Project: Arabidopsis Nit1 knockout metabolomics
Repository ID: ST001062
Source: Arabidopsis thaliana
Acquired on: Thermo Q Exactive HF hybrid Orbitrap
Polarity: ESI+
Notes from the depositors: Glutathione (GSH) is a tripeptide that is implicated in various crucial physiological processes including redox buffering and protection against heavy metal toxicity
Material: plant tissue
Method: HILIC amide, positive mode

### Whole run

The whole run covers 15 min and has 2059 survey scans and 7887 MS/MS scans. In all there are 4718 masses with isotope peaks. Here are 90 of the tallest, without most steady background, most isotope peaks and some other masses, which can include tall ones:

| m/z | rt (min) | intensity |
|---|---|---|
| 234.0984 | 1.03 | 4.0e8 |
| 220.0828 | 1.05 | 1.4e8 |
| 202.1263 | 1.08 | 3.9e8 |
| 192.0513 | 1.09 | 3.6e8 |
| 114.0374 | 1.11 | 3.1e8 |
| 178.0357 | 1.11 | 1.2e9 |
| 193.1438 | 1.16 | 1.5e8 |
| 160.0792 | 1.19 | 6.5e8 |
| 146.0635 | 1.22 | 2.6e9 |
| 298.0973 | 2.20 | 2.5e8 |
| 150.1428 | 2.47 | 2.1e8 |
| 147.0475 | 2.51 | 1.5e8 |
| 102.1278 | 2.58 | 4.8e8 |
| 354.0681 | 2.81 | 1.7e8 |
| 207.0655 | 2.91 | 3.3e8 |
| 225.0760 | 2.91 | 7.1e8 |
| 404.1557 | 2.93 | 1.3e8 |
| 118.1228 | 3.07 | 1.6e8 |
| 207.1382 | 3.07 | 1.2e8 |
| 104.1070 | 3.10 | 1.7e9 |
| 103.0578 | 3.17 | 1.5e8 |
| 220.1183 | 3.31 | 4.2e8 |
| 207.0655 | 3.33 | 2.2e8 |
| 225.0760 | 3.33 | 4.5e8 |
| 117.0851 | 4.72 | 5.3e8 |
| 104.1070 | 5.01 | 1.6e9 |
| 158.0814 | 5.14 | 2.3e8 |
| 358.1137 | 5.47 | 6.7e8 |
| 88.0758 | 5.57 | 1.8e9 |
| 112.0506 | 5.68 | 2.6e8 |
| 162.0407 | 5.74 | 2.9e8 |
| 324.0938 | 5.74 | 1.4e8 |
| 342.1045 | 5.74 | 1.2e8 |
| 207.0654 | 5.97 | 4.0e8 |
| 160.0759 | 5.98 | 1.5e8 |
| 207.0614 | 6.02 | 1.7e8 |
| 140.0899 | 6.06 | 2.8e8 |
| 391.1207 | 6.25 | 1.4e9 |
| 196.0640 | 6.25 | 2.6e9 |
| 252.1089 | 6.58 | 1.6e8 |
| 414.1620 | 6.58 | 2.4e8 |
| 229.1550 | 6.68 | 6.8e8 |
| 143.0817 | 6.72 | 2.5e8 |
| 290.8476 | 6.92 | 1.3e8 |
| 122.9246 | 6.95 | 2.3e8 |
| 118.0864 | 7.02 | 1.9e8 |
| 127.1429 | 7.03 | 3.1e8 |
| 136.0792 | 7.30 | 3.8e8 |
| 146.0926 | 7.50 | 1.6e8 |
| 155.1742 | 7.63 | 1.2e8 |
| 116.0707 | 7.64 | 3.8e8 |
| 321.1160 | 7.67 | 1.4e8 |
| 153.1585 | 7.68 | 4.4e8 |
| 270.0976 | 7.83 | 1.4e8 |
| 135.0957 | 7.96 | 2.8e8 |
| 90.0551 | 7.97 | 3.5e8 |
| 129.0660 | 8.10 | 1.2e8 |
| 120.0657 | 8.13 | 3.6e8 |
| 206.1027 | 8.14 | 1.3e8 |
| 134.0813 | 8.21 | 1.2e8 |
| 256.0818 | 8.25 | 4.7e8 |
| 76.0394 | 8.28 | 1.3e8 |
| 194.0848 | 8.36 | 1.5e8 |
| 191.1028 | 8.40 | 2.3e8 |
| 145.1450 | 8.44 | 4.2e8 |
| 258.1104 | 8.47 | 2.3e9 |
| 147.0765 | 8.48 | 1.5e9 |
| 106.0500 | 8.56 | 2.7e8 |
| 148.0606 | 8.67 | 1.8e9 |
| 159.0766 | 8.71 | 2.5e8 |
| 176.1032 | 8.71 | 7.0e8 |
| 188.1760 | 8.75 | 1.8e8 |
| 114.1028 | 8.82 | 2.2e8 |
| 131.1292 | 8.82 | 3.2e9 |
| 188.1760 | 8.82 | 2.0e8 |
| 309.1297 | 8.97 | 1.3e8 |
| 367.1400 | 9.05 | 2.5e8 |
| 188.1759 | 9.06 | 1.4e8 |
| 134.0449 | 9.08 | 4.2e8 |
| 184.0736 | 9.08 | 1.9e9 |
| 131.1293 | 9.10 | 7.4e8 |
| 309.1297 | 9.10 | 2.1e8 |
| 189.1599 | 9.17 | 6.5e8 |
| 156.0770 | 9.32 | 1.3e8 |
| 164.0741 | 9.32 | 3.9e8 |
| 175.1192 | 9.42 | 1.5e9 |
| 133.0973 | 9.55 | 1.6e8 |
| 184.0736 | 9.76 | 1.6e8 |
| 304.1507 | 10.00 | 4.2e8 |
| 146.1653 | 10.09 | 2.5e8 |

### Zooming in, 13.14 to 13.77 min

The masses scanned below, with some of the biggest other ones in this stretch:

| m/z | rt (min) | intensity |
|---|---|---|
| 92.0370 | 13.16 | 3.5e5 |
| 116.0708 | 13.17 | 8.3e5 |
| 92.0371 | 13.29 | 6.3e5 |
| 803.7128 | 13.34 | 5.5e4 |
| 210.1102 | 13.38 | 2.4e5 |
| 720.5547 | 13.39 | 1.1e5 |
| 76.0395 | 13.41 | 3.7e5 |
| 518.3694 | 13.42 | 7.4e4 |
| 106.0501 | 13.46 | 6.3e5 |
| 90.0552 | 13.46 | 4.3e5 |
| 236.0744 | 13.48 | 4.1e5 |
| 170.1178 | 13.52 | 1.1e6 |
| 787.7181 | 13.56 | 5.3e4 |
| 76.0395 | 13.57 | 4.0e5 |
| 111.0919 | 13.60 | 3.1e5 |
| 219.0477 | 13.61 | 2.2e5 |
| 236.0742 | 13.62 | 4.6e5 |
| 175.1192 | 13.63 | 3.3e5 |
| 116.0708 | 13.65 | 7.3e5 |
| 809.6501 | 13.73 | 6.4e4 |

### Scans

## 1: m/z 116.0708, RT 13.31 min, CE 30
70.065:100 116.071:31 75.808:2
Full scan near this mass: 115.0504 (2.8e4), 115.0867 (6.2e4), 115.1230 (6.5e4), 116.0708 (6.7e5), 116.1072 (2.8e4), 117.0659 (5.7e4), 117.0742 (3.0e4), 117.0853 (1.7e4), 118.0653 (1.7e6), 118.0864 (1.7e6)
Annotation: [M+H]+ of C5H9NO2, probably Proline, O=C(O)C1CCCN1. A better scan would help confirm this. Estimated probability 0.89.
Candidates for C5H9NO2 [M+H]+, with the chance of each: 89% Proline, O=C(O)C1CCCN1; 11% other
Annotated peaks: 70.065: C4H8N+ pyrrolinium (proline/pyrrolidine immonium); 116.071: C5H10NO2+ precursor

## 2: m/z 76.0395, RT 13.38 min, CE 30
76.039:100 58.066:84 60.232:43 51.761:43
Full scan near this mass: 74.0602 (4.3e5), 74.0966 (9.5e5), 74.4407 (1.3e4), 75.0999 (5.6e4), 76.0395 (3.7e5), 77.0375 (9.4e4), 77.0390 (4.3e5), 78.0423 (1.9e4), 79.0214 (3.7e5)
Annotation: Tentative composition C2H6NO2+. A better scan would help confirm this. Some main peaks are unassigned, so the spectrum may be mixed.

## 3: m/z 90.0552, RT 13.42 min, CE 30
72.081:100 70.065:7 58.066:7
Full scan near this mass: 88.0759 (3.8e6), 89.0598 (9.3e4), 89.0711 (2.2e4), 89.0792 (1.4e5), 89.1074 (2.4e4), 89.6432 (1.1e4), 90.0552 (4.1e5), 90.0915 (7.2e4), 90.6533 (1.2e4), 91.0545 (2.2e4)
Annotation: Tentative composition C3H8NO2+. Some main peaks are unassigned, so the spectrum may be mixed.

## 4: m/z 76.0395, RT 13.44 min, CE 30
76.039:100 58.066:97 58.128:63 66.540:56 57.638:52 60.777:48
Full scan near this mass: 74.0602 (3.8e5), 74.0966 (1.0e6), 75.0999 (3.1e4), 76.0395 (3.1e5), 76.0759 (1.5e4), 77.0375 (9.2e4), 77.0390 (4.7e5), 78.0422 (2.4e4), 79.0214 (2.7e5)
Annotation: Tentative composition C2H6NO2+. A better scan would help confirm this. Some main peaks are unassigned, so the spectrum may be mixed.

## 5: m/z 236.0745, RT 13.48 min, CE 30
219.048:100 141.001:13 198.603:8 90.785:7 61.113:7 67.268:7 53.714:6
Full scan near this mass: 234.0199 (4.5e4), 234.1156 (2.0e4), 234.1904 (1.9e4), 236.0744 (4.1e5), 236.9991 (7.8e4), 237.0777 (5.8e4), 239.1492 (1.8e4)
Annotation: C12H10O2S, seen as [M+NH4]+; assigned to Diphenylsulfone, O=S(=O)(c1ccccc1)c1ccccc1. Estimated probability 0.95. Likely class: Benzene and substituted derivatives.
Candidates for C12H10O2S [M+NH4]+, with the chance of each: 95% Diphenylsulfone, O=S(=O)(c1ccccc1)c1ccccc1; 5% other
Annotated peaks: 141.001: C6H5O2S+ (*S(=O)(=O)c1ccccc1); 219.048: C12H11O2S+ (NH3 lost)

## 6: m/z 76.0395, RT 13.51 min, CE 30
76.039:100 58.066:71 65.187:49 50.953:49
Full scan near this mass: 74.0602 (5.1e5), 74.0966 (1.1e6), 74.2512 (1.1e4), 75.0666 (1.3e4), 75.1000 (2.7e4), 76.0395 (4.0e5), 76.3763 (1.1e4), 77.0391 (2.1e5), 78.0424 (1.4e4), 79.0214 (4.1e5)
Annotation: Tentative composition C2H6NO2+. A better scan would help confirm this. Some main peaks are unassigned, so the spectrum may be mixed.

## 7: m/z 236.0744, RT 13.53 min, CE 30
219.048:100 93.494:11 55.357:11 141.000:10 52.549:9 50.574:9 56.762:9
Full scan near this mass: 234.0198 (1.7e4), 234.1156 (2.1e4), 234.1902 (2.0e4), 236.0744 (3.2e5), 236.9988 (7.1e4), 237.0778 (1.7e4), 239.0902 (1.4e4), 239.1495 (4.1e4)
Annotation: C12H10O2S, seen as [M+NH4]+; assigned to Diphenylsulfone, O=S(=O)(c1ccccc1)c1ccccc1. Estimated probability 0.95.
Candidates for C12H10O2S [M+NH4]+, with the chance of each: 95% Diphenylsulfone, O=S(=O)(c1ccccc1)c1ccccc1; 5% other
Annotated peaks: 141.000: C6H5O2S+ (*S(=O)(=O)c1ccccc1); 219.048: C12H11O2S+ (NH3 lost)

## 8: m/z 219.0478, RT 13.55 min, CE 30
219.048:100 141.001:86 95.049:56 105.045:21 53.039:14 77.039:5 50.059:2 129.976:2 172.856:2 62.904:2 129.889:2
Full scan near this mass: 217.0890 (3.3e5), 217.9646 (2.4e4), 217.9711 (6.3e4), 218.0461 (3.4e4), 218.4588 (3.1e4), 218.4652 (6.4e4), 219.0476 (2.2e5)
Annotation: [M+H]+ of C12H10O2S, probably Diphenylsulfone, O=S(=O)(c1ccccc1)c1ccccc1. Estimated probability 0.90. Likely class: Benzene and substituted derivatives.
Candidates for C12H10O2S [M+H]+, with the chance of each: 90% Diphenylsulfone, O=S(=O)(c1ccccc1)c1ccccc1; 10% other
Annotated peaks: 53.039: C4H5+; 77.039: C6H5+ phenyl; 95.049: C6H7O+; 141.001: C6H5O2S+ (*S(=O)(=O)c1ccccc1); 219.048: C12H11O2S+ precursor

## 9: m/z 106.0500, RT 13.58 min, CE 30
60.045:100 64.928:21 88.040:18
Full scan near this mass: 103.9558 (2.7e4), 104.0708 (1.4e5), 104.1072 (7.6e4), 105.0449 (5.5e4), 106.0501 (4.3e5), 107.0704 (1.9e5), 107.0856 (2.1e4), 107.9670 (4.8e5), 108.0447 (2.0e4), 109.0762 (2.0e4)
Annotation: [M+H]+ of C3H7NO3; best candidate, uncertain: SERINE, NC(CO)C(=O)O. Estimated probability 0.62.
Candidates for C3H7NO3 [M+H]+, with the chance of each: 62% SERINE, NC(CO)C(=O)O; 38% other
Annotated peaks: 60.045: C2H6NO+ (CH2O2 lost); 88.040: C3H6NO2+ (H2O lost)

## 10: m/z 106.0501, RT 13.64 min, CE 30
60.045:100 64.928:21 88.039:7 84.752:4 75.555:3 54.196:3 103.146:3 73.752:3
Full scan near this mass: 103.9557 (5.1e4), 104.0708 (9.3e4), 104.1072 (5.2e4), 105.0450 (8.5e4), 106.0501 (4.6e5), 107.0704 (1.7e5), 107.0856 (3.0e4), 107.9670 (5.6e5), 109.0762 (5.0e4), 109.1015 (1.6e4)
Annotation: [M+H]+ of C3H7NO3; best candidate, uncertain: SERINE, NC(CO)C(=O)O. Estimated probability 0.62.
Candidates for C3H7NO3 [M+H]+, with the chance of each: 62% SERINE, NC(CO)C(=O)O; 38% other
Annotated peaks: 60.045: C2H6NO+ (CH2O2 lost); 88.039: C3H6NO2+ (H2O lost)

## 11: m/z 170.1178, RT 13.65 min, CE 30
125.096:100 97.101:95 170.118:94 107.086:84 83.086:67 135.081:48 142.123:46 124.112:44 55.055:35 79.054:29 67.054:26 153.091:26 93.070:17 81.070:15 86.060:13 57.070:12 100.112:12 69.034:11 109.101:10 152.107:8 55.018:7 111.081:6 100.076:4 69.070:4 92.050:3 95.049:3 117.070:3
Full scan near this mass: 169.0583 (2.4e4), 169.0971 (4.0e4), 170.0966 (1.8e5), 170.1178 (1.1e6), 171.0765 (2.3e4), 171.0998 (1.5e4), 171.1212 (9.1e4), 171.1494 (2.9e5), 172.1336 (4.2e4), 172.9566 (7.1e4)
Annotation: Composition C9H16NO2+; not identified further. Estimated probability 1.00.
Annotated peaks: 55.018: C3H3O+; 55.055: C4H7+; 57.070: C4H9+; 67.054: C5H7+; 69.034: C4H5O+; 79.054: C6H7+ (C3H9NO2 lost); 81.070: C6H9+ (C3H7NO2 lost); 83.086: C6H11+ (C3H5NO2 lost); 86.060: C4H8NO+ (C5H8O lost); 93.070: C7H9+ (C2H7NO2 lost); 97.101: C7H13+ (C2H3NO2 lost); 100.076: C5H10NO+ (C4H6O lost); 100.112: C6H14N+ (C3H2O2 lost); 107.086: C8H11+ (CH5NO2 lost); 109.101: C8H13+ (CH3NO2 lost); 111.081: C7H11O+ (C2H5NO lost); 124.112: C8H14N+ (CH2O2 lost); 125.096: C8H13O+ (CH3NO lost); 135.081: C9H11O+ (H2O + NH3 lost); 142.123: C8H16NO+ (CO lost); 152.107: C9H14NO+ (H2O lost); 153.091: C9H13O2+ (NH3 lost); 170.118: C9H16NO2+ precursor

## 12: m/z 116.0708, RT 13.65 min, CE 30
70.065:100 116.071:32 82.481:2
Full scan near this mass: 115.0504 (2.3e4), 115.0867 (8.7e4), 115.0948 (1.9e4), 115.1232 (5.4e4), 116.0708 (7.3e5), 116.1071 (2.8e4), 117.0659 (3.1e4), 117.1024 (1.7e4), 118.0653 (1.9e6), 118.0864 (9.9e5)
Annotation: C5H9NO2, seen as [M+H]+; assigned to Proline, O=C(O)C1CCCN1. Estimated probability 0.90. Likely class: Carboxylic acids and derivatives. A better scan would help confirm this.
Candidates for C5H9NO2 [M+H]+, with the chance of each: 90% Proline, O=C(O)C1CCCN1; 10% other
Annotated peaks: 70.065: C4H8N+ pyrrolinium (proline/pyrrolidine immonium); 116.071: C5H10NO2+ precursor

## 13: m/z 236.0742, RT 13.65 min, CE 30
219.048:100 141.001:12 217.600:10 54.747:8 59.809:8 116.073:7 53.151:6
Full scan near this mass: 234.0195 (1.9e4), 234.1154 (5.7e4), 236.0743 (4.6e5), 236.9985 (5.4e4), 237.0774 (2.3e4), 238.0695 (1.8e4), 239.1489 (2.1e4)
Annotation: Tentative composition C12H14NO2S+. Estimated probability 0.89.
Annotated peaks: 141.001: C6H5O2S+ (C6H9N lost); 219.048: C12H11O2S+ (NH3 lost)

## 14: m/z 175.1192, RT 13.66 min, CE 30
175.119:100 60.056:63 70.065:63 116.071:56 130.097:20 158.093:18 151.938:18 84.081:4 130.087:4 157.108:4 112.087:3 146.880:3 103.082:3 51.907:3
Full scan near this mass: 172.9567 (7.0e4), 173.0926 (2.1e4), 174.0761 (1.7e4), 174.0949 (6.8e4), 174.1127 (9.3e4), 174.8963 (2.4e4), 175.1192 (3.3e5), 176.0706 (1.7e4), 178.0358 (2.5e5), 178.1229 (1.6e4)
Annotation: Arginine, C6H14N4O2, [M+H]+, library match (level 2). SMILES NC(N)=NCCCC(N)C(=O)O A positional isomer or stereoisomer could give the same spectrum.
Annotated peaks: 70.065: C4H8N+; 112.087: C5H10N3+ (CH5NO2 lost); 116.071: C5H10NO2+ (*CCCC(N)C(=O)O); 130.097: C5H12N3O+ (CH3NO lost); 157.108: C6H13N4O+ (H2O lost); 158.093: C6H12N3O2+ (NH3 lost); 175.119: C6H15N4O2+ precursor

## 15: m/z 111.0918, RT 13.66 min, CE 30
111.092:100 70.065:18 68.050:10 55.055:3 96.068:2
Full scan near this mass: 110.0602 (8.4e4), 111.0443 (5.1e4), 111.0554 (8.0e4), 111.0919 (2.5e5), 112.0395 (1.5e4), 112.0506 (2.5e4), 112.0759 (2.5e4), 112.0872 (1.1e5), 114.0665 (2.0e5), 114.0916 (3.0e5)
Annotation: Composition C6H11N2+; not identified further. Estimated probability 1.00.
Annotated peaks: 55.055: C4H7+ (C2H4N2 lost); 68.050: C4H6N+ (C2H5N lost); 70.065: C4H8N+ (C2H3N lost); 111.092: C6H11N2+ precursor

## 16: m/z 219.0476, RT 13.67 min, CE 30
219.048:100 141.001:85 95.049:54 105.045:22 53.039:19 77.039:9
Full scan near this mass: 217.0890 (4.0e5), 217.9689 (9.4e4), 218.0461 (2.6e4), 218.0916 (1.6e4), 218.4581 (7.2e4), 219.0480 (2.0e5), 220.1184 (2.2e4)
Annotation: Neutral formula C12H10O2S ([M+H]+); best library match Diphenylsulfone, SMILES O=S(=O)(c1ccccc1)c1ccccc1. Stereochemistry is not determined.
Annotated peaks: 53.039: C4H5+; 77.039: C6H5+ phenyl; 95.049: C6H7O+; 141.001: C6H5O2S+ (*S(=O)(=O)c1ccccc1); 219.048: C12H11O2S+ precursor

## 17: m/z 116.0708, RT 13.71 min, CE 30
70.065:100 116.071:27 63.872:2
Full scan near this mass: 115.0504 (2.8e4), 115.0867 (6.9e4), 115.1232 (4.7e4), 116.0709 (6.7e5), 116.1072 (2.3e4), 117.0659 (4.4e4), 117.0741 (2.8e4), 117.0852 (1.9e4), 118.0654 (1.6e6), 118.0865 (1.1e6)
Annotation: [M+H]+ of C5H9NO2, probably Proline, O=C(O)C1CCCN1. A better scan would help confirm this. Estimated probability 0.89.
Candidates for C5H9NO2 [M+H]+, with the chance of each: 89% Proline, O=C(O)C1CCCN1; 11% other
Annotated peaks: 70.065: C4H8N+ pyrrolinium (proline/pyrrolidine immonium); 116.071: C5H10NO2+ precursor

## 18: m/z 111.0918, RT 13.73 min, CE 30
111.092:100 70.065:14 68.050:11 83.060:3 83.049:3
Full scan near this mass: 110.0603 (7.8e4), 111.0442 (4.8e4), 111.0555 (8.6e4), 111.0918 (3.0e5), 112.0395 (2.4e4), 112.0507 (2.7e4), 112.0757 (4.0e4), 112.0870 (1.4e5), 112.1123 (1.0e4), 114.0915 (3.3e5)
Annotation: Composition C6H11N2+; not identified further. Estimated probability 1.00.
Annotated peaks: 68.050: C4H6N+ (C2H5N lost); 70.065: C4H8N+ (C2H3N lost); 83.060: C4H7N2+ (C2H4 lost); 111.092: C6H11N2+ precursor

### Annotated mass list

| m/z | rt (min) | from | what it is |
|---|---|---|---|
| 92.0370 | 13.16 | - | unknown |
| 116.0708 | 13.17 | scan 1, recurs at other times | likely Proline, C5H9NO2 [M+H]+ (perhaps background, or a peak's tail) |
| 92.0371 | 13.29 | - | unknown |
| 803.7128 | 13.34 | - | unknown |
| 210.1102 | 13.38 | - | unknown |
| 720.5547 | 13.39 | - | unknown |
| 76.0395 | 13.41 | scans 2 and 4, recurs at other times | tentatively C2H6NO2+ (the spectrum may be mixed) (perhaps background, or a peak's tail) |
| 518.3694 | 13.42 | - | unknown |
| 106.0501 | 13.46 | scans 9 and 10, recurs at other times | tentatively SERINE, C3H7NO3 [M+H]+ (perhaps background, or a peak's tail) |
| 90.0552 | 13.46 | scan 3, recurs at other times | tentatively C3H8NO2+ (the spectrum may be mixed) (perhaps background, or a peak's tail) |
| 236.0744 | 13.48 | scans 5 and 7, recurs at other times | Diphenylsulfone, C12H10O2S [M+NH4]+, usually a lab contaminant (perhaps background, or a peak's tail) |
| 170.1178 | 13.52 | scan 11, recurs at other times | C9H16NO2+ (perhaps background, or a peak's tail) |
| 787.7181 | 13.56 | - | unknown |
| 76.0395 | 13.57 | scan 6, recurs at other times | tentatively C2H6NO2+ (the spectrum may be mixed) (perhaps background, or a peak's tail) |
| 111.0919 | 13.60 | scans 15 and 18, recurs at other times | C6H11N2+ (perhaps background, or a peak's tail) |
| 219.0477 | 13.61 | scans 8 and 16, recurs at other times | likely Diphenylsulfone, C12H10O2S [M+H]+, usually a lab contaminant (perhaps background, or a peak's tail) |
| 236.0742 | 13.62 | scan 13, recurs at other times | tentatively C12H14NO2S+ (perhaps background, or a peak's tail) |
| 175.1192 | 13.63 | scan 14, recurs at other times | putatively Arginine, C6H14N4O2 [M+H]+ (perhaps background, or a peak's tail) |
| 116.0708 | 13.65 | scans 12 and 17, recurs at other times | likely Proline, C5H9NO2 [M+H]+ (perhaps background, or a peak's tail) |
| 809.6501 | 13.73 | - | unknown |